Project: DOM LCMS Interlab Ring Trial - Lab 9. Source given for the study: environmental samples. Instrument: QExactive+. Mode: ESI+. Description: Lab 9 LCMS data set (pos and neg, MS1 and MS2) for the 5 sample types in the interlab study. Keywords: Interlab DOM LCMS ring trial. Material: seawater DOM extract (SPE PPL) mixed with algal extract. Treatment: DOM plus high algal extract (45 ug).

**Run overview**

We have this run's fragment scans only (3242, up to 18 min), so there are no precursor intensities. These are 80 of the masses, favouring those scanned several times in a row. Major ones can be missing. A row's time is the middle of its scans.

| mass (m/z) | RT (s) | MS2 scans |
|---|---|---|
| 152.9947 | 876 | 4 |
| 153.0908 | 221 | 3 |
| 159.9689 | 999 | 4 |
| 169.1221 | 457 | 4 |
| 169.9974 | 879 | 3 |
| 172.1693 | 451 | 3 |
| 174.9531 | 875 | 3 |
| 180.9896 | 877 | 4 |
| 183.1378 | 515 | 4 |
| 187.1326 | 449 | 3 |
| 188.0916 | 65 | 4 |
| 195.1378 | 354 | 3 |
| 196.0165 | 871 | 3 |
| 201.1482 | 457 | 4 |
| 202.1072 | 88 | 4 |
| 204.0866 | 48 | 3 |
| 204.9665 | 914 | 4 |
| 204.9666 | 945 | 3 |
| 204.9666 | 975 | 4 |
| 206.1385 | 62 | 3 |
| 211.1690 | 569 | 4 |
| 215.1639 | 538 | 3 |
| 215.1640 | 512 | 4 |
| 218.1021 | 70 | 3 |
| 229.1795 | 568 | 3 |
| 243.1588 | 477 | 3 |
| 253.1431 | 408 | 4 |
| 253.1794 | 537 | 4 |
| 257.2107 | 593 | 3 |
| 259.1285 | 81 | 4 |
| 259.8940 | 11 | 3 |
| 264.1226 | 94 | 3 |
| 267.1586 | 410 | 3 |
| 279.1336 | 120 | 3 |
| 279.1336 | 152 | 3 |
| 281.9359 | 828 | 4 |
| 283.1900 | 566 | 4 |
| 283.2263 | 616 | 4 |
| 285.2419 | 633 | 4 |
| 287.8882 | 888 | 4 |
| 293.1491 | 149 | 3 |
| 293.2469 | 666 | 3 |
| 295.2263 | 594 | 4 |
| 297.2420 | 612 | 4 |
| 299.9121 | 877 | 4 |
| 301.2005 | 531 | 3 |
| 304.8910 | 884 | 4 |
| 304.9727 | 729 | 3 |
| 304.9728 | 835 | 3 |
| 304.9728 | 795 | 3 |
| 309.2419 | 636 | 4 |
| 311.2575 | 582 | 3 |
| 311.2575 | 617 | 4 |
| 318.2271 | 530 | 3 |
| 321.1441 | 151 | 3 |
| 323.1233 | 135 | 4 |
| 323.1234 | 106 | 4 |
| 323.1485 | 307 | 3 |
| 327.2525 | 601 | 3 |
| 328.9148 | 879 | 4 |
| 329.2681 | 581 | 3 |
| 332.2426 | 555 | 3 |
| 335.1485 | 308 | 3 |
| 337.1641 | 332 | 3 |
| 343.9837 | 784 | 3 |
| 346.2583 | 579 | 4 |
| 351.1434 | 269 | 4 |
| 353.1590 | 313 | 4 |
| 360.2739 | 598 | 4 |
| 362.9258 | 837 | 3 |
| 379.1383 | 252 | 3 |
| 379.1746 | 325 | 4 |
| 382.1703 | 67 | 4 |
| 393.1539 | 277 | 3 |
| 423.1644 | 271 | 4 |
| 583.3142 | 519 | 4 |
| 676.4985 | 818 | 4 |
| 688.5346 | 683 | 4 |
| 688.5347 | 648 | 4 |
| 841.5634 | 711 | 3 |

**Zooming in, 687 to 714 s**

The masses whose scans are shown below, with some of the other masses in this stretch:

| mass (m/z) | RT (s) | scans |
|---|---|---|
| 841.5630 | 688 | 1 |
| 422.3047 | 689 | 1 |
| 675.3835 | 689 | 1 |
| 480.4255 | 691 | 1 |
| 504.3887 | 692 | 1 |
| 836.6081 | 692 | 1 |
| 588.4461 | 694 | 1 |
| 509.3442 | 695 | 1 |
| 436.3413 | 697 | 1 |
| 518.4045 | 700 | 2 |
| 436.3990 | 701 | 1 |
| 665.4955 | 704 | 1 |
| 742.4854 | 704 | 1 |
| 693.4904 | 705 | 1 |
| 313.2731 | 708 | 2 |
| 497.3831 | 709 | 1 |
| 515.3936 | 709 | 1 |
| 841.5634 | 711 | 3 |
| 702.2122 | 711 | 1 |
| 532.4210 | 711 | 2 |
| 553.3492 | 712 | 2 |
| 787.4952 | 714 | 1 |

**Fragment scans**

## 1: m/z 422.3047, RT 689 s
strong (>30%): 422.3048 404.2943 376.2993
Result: Ion formula C28H40NO2+; adduct and structure open.

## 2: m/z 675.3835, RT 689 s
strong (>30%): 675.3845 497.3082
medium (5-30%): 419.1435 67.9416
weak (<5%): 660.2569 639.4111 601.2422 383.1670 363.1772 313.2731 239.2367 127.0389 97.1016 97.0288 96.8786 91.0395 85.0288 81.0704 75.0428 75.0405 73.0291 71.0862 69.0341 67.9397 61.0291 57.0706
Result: Fragments with one fitting formula: 127.0389 C6H7O3+, 97.1016 C7H13+, 97.0288 C5H5O2+, 91.0395 C3H7O3+, 85.0288 C4H5O2+, 69.0341 C4H5O+.

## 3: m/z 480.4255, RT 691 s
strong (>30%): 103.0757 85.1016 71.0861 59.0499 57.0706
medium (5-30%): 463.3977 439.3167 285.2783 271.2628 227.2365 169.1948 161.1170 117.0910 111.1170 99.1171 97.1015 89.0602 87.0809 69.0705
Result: Tentatively CCCCCCCCCCCCCOCC(C)OCC(C)OCC(C)OCCOCCO or a related isomer (C26H54O6, [M+NH4]+). Estimated probability 0.51. Likely class: Organooxygen compounds.
Chance of each structure for C26H54O6 [M+NH4]+: CCCCCCCCCCCCCOCC(C)OCC(C)OCC(C)OCCOCCO (0.35) | CCCCCCCCCCCCCCOCC(C)OCC(C)OCCOCCOCCO (0.05) | something else (0.60)
Peak assignments: 57.0706: C4H9+ | 59.0499: C3H7O+ | 69.0705: C5H9+ | 71.0861: C5H11+ | 85.1016: C6H13+ | 87.0809: C5H11O+ | 97.1015: C7H13+ | 99.1171: C7H15+ | 103.0757: C5H11O2+ | 111.1170: C8H15+ | 117.0910: C6H13O2+ | 161.1170: C8H17O3+ | 169.1948: C12H25+ | 227.2365: C15H31O+

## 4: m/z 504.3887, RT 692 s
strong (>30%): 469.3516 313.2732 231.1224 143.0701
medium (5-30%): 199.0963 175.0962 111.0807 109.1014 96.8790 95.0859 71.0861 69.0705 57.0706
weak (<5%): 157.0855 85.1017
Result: Ion formula C27H54NO7+; adduct and structure open. Estimated probability 1.00. Likely class: Glycerolipids.
Peak assignments: 57.0706: C4H9+ | 69.0705: C5H9+ | 71.0861: C5H11+ | 85.1017: C6H13+ | 95.0859: C7H11+ | 109.1014: C8H13+ | 111.0807: C7H11O+ | 143.0701: C7H11O3+ | 157.0855: C8H13O3+ | 175.0962: C8H15O4+ | 199.0963: C10H15O4+ | 231.1224: C11H19O5+

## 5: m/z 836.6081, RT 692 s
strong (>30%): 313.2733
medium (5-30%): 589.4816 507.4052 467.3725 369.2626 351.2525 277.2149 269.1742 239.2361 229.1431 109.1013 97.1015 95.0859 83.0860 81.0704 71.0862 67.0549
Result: Ion C44H86NO13+, likely [M+NH4]+ of C44H82O13; structure open.

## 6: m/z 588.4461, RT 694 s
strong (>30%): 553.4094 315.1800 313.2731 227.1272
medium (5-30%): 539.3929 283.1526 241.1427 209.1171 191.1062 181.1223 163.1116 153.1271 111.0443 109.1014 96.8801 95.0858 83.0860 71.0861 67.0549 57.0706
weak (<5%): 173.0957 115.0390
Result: Ion formula C32H62NO8+; adduct and structure open. This scan alone may not settle the call.

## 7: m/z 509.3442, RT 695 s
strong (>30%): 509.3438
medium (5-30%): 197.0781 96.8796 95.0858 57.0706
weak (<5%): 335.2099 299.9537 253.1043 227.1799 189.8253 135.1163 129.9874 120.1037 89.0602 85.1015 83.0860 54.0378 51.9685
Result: Ion formula C27H50NaO7+; adduct and structure open. Estimated probability 0.98. Likely class: Glycerolipids. Another ion of the same compound would help confirm this.
Peak assignments: 57.0706: C4H9+ | 83.0860: C6H11+ | 85.1015: C6H13+ | 95.0858: C7H11+ | 135.1163: C10H15+ | 197.0781: C8H14NaO4+ | 227.1799: C17H23+ | 253.1043: C11H18NaO5+ | 509.3438: C27H50NaO7+ (precursor)

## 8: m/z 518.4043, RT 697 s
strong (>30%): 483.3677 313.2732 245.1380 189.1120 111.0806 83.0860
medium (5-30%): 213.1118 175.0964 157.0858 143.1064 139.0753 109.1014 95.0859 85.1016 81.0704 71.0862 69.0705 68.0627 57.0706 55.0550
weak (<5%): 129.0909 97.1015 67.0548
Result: Ion formula C28H56NO7+; adduct and structure open. Estimated probability 1.00. Likely class: Glycerolipids.
Peak assignments: 55.0550: C4H7+ | 57.0706: C4H9+ | 67.0548: C5H7+ | 69.0705: C5H9+ | 71.0862: C5H11+ | 81.0704: C6H9+ | 83.0860: C6H11+ | 85.1016: C6H13+ | 95.0859: C7H11+ | 97.1015: C7H13+ | 109.1014: C8H13+ | 111.0806: C7H11O+ | 129.0909: C7H13O2+ | 139.0753: C8H11O2+ | 143.1064: C8H15O2+ | 157.0858: C8H13O3+ | 175.0964: C8H15O4+ | 189.1120: C9H17O4+ | 213.1118: C11H17O4+ | 245.1380: C12H21O5+ | 483.3677: C28H51O6+ (H2O + NH3 lost)

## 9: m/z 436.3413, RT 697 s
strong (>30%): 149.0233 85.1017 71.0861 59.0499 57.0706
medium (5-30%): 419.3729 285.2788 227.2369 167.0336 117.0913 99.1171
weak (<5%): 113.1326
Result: Ion formula C26H46NO4+; adduct and structure open. Estimated probability 1.00.
Chance of each structure for C26H42O4 [M+NH4]+: Diisononyl phthalate, CC(C)CCCCCCOC(=O)c1ccccc1C(=O)OCCCCCCC(C)C (0.12) | something else (0.88)
Peak assignments: 57.0706: C4H9+ | 59.0499: C3H7O+ | 71.0861: C5H11+ | 85.1017: C6H13+ | 99.1171: C7H15+ | 113.1326: C8H17+ | 117.0913: C6H13O2+ | 149.0233: C8H5O3+ | 167.0336: C8H7O4+ | 227.2369: C15H31O+ | 285.2788: C18H37O2+

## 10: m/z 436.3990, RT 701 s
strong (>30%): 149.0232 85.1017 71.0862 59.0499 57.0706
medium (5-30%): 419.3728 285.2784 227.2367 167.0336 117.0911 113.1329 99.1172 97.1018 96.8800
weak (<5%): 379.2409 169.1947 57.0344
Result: Tentatively CCCCCCCCCCCCOCC(C)OCC(C)OCC(C)OCC(C)O or a related isomer (C24H50O5, [M+NH4]+). Estimated probability 0.54.
Peak assignments: 57.0344: C3H5O+ | 57.0706: C4H9+ | 59.0499: C3H7O+ | 71.0862: C5H11+ | 85.1017: C6H13+ | 97.1018: C7H13+ | 99.1172: C7H15+ | 113.1329: C8H17+ | 117.0911: C6H13O2+ | 169.1947: C12H25+ | 227.2367: C15H31O+ | 419.3728: C24H51O5+ (NH3 lost)

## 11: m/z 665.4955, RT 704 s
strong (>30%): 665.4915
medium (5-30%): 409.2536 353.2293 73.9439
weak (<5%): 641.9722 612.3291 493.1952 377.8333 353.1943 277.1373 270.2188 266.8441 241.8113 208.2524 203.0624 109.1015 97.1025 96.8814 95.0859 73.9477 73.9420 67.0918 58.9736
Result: Fragments with one fitting formula: 109.1015 C8H13+, 95.0859 C7H11+.

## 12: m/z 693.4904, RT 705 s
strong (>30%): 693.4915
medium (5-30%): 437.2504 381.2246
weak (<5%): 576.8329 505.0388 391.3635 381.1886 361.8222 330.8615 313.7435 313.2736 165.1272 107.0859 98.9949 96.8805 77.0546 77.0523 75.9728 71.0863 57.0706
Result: Ion formula C38H70NaO9+; adduct and structure open. Another ion of the same compound would help confirm this. Estimated probability 0.97.
Peak assignments: 57.0706: C4H9+ | 71.0863: C5H11+ | 107.0859: C8H11+ | 165.1272: C11H17O+ | 313.2736: C19H37O3+ | 381.1886: C18H30NaO7+ | 381.2246: C19H34NaO6+ | 693.4915: C38H70NaO9+ (precursor)

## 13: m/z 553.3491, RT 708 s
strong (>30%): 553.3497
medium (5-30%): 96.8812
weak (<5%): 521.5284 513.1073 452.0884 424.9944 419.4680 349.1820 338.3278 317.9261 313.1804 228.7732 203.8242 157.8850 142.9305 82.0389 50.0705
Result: Ion formula C29H54KO7+; adduct and structure open. Another ion of the same compound would help confirm this.

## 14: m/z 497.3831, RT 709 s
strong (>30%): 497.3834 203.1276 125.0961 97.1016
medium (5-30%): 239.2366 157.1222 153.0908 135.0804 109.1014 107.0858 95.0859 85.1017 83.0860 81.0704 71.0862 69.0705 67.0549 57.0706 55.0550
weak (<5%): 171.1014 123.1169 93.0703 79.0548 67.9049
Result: Ion formula probably C29H53O6+.
Peak assignments: 55.0550: C4H7+ | 57.0706: C4H9+ | 67.0549: C5H7+ | 69.0705: C5H9+ | 71.0862: C5H11+ | 79.0548: C6H7+ | 81.0704: C6H9+ | 83.0860: C6H11+ | 85.1017: C6H13+ | 93.0703: C7H9+ | 95.0859: C7H11+ | 97.1016: C7H13+ | 107.0858: C8H11+ | 109.1014: C8H13+ | 123.1169: C9H15+ | 125.0961: C8H13O+ | 135.0804: C9H11O+ | 153.0908: C9H13O2+ | 157.1222: C9H17O2+ | 171.1014: C9H15O3+ | 203.1276: C10H19O4+ | 239.2366: C16H31O+ | 497.3834: C29H53O6+ (precursor)

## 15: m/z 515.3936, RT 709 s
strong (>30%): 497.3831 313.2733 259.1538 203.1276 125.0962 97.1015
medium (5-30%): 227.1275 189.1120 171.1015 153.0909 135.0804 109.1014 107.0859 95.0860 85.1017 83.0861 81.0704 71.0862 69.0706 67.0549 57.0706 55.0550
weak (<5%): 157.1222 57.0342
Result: Ion C29H55O7+, likely [M+H]+ of C29H54O7; structure open. Estimated probability 1.00. Likely class: Glycerolipids.
Chance of each structure for C29H54O7 [M+H]+: CCCCCCCCCCCCCCCC(=O)OCC(CO)OC(=O)CCCCCCCC(=O)OC (in silico) (0.06) | CCCCCCCCCCCCCCCC(=O)OC(CO)COC(=O)CCCCCCCC(=O)OC (in silico) (0.05) | something else (0.89)
Peak assignments: 55.0550: C4H7+ | 57.0342: C3H5O+ | 57.0706: C4H9+ | 67.0549: C5H7+ | 69.0706: C5H9+ | 71.0862: C5H11+ | 81.0704: C6H9+ | 83.0861: C6H11+ | 85.1017: C6H13+ | 95.0860: C7H11+ | 97.1015: C7H13+ | 107.0859: C8H11+ | 109.1014: C8H13+ | 125.0962: C8H13O+ | 135.0804: C9H11O+ | 153.0909: C9H13O2+ | 157.1222: C9H17O2+ | 171.1015: C9H15O3+ | 189.1120: C9H17O4+ | 203.1276: C10H19O4+ | 227.1275: C12H19O4+ | 259.1538: C13H23O5+

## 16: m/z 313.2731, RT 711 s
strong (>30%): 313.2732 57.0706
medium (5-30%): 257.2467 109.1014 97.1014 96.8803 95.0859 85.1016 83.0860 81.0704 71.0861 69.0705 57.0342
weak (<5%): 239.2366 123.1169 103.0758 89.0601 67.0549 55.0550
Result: Likely the lipid MG 16:0 (C19H38O4, [M+H-H2O]+). Estimated probability 0.84.
Peak assignments: 55.0550: C4H7+ | 57.0342: C3H5O+ | 57.0706: C4H9+ | 67.0549: C5H7+ | 69.0705: C5H9+ | 71.0861: C5H11+ | 81.0704: C6H9+ | 83.0860: C6H11+ | 85.1016: C6H13+ | 95.0859: C7H11+ | 97.1014: C7H13+ | 103.0758: C5H11O2+ | 109.1014: C8H13+ | 123.1169: C9H15+ | 239.2366: C16H31O+ (C3H6O2 lost) | 313.2732: C19H37O3+ (precursor)

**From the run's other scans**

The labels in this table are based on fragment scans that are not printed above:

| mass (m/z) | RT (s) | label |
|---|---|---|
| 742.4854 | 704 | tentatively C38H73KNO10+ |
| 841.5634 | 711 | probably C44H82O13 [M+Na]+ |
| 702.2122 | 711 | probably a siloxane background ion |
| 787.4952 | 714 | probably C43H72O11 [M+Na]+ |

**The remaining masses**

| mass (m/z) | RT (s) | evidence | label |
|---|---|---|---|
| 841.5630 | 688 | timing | probably [M+Na]+ of the molecule that gives 836.6081 (C44H82O13) |
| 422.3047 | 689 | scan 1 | probably C28H40NO2+ |
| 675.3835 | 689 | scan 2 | unknown |
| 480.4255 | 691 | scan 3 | tentatively CCCCCCCCCCCCCOCC(C)OCC(C)OCC(C)OCCOCCO or an isomer, C26H54O6 [M+NH4]+, usually a lab contaminant |
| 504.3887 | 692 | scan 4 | C27H54NO7+ |
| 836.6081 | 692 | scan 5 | probably C44H82O13 [M+NH4]+ |
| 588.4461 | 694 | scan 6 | probably C32H62NO8+ |
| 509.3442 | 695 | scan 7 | probably C27H50NaO7+ |
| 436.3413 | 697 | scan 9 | C26H46NO4+ |
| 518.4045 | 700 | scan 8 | C28H56NO7+ |
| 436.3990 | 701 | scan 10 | tentatively CCCCCCCCCCCCOCC(C)OCC(C)OCC(C)OCC(C)O or an isomer, C24H50O5 [M+NH4]+, usually a lab contaminant |
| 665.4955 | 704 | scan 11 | unknown |
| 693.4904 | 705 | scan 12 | probably C38H70NaO9+ |
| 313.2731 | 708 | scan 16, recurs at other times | likely MG 16:0, C19H38O4 [M+H-H2O]+ (perhaps background, or a peak's tail) |
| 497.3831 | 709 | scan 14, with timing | probably [M+H-H2O]+ of the molecule that gives 515.3936 (C29H54O7) |
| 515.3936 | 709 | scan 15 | probably C29H54O7 [M+H]+ |
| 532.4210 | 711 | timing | probably [M+NH4]+ of the molecule that gives 515.3936 (C29H54O7) |
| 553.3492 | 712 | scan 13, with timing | probably [M+K]+ of the molecule that gives 515.3936 (C29H54O7) |

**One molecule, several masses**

- At 692 s, 2 masses probably come from one molecule, C44H82O13: 836.6081 [M+NH4]+ and 841.5630 [M+Na]+.
- At 709 s, 4 masses probably come from one molecule, C29H54O7: 515.3936 [M+H]+, 532.4210 [M+NH4]+, 553.3492 [M+K]+ and 497.3831 [M+H-H2O]+.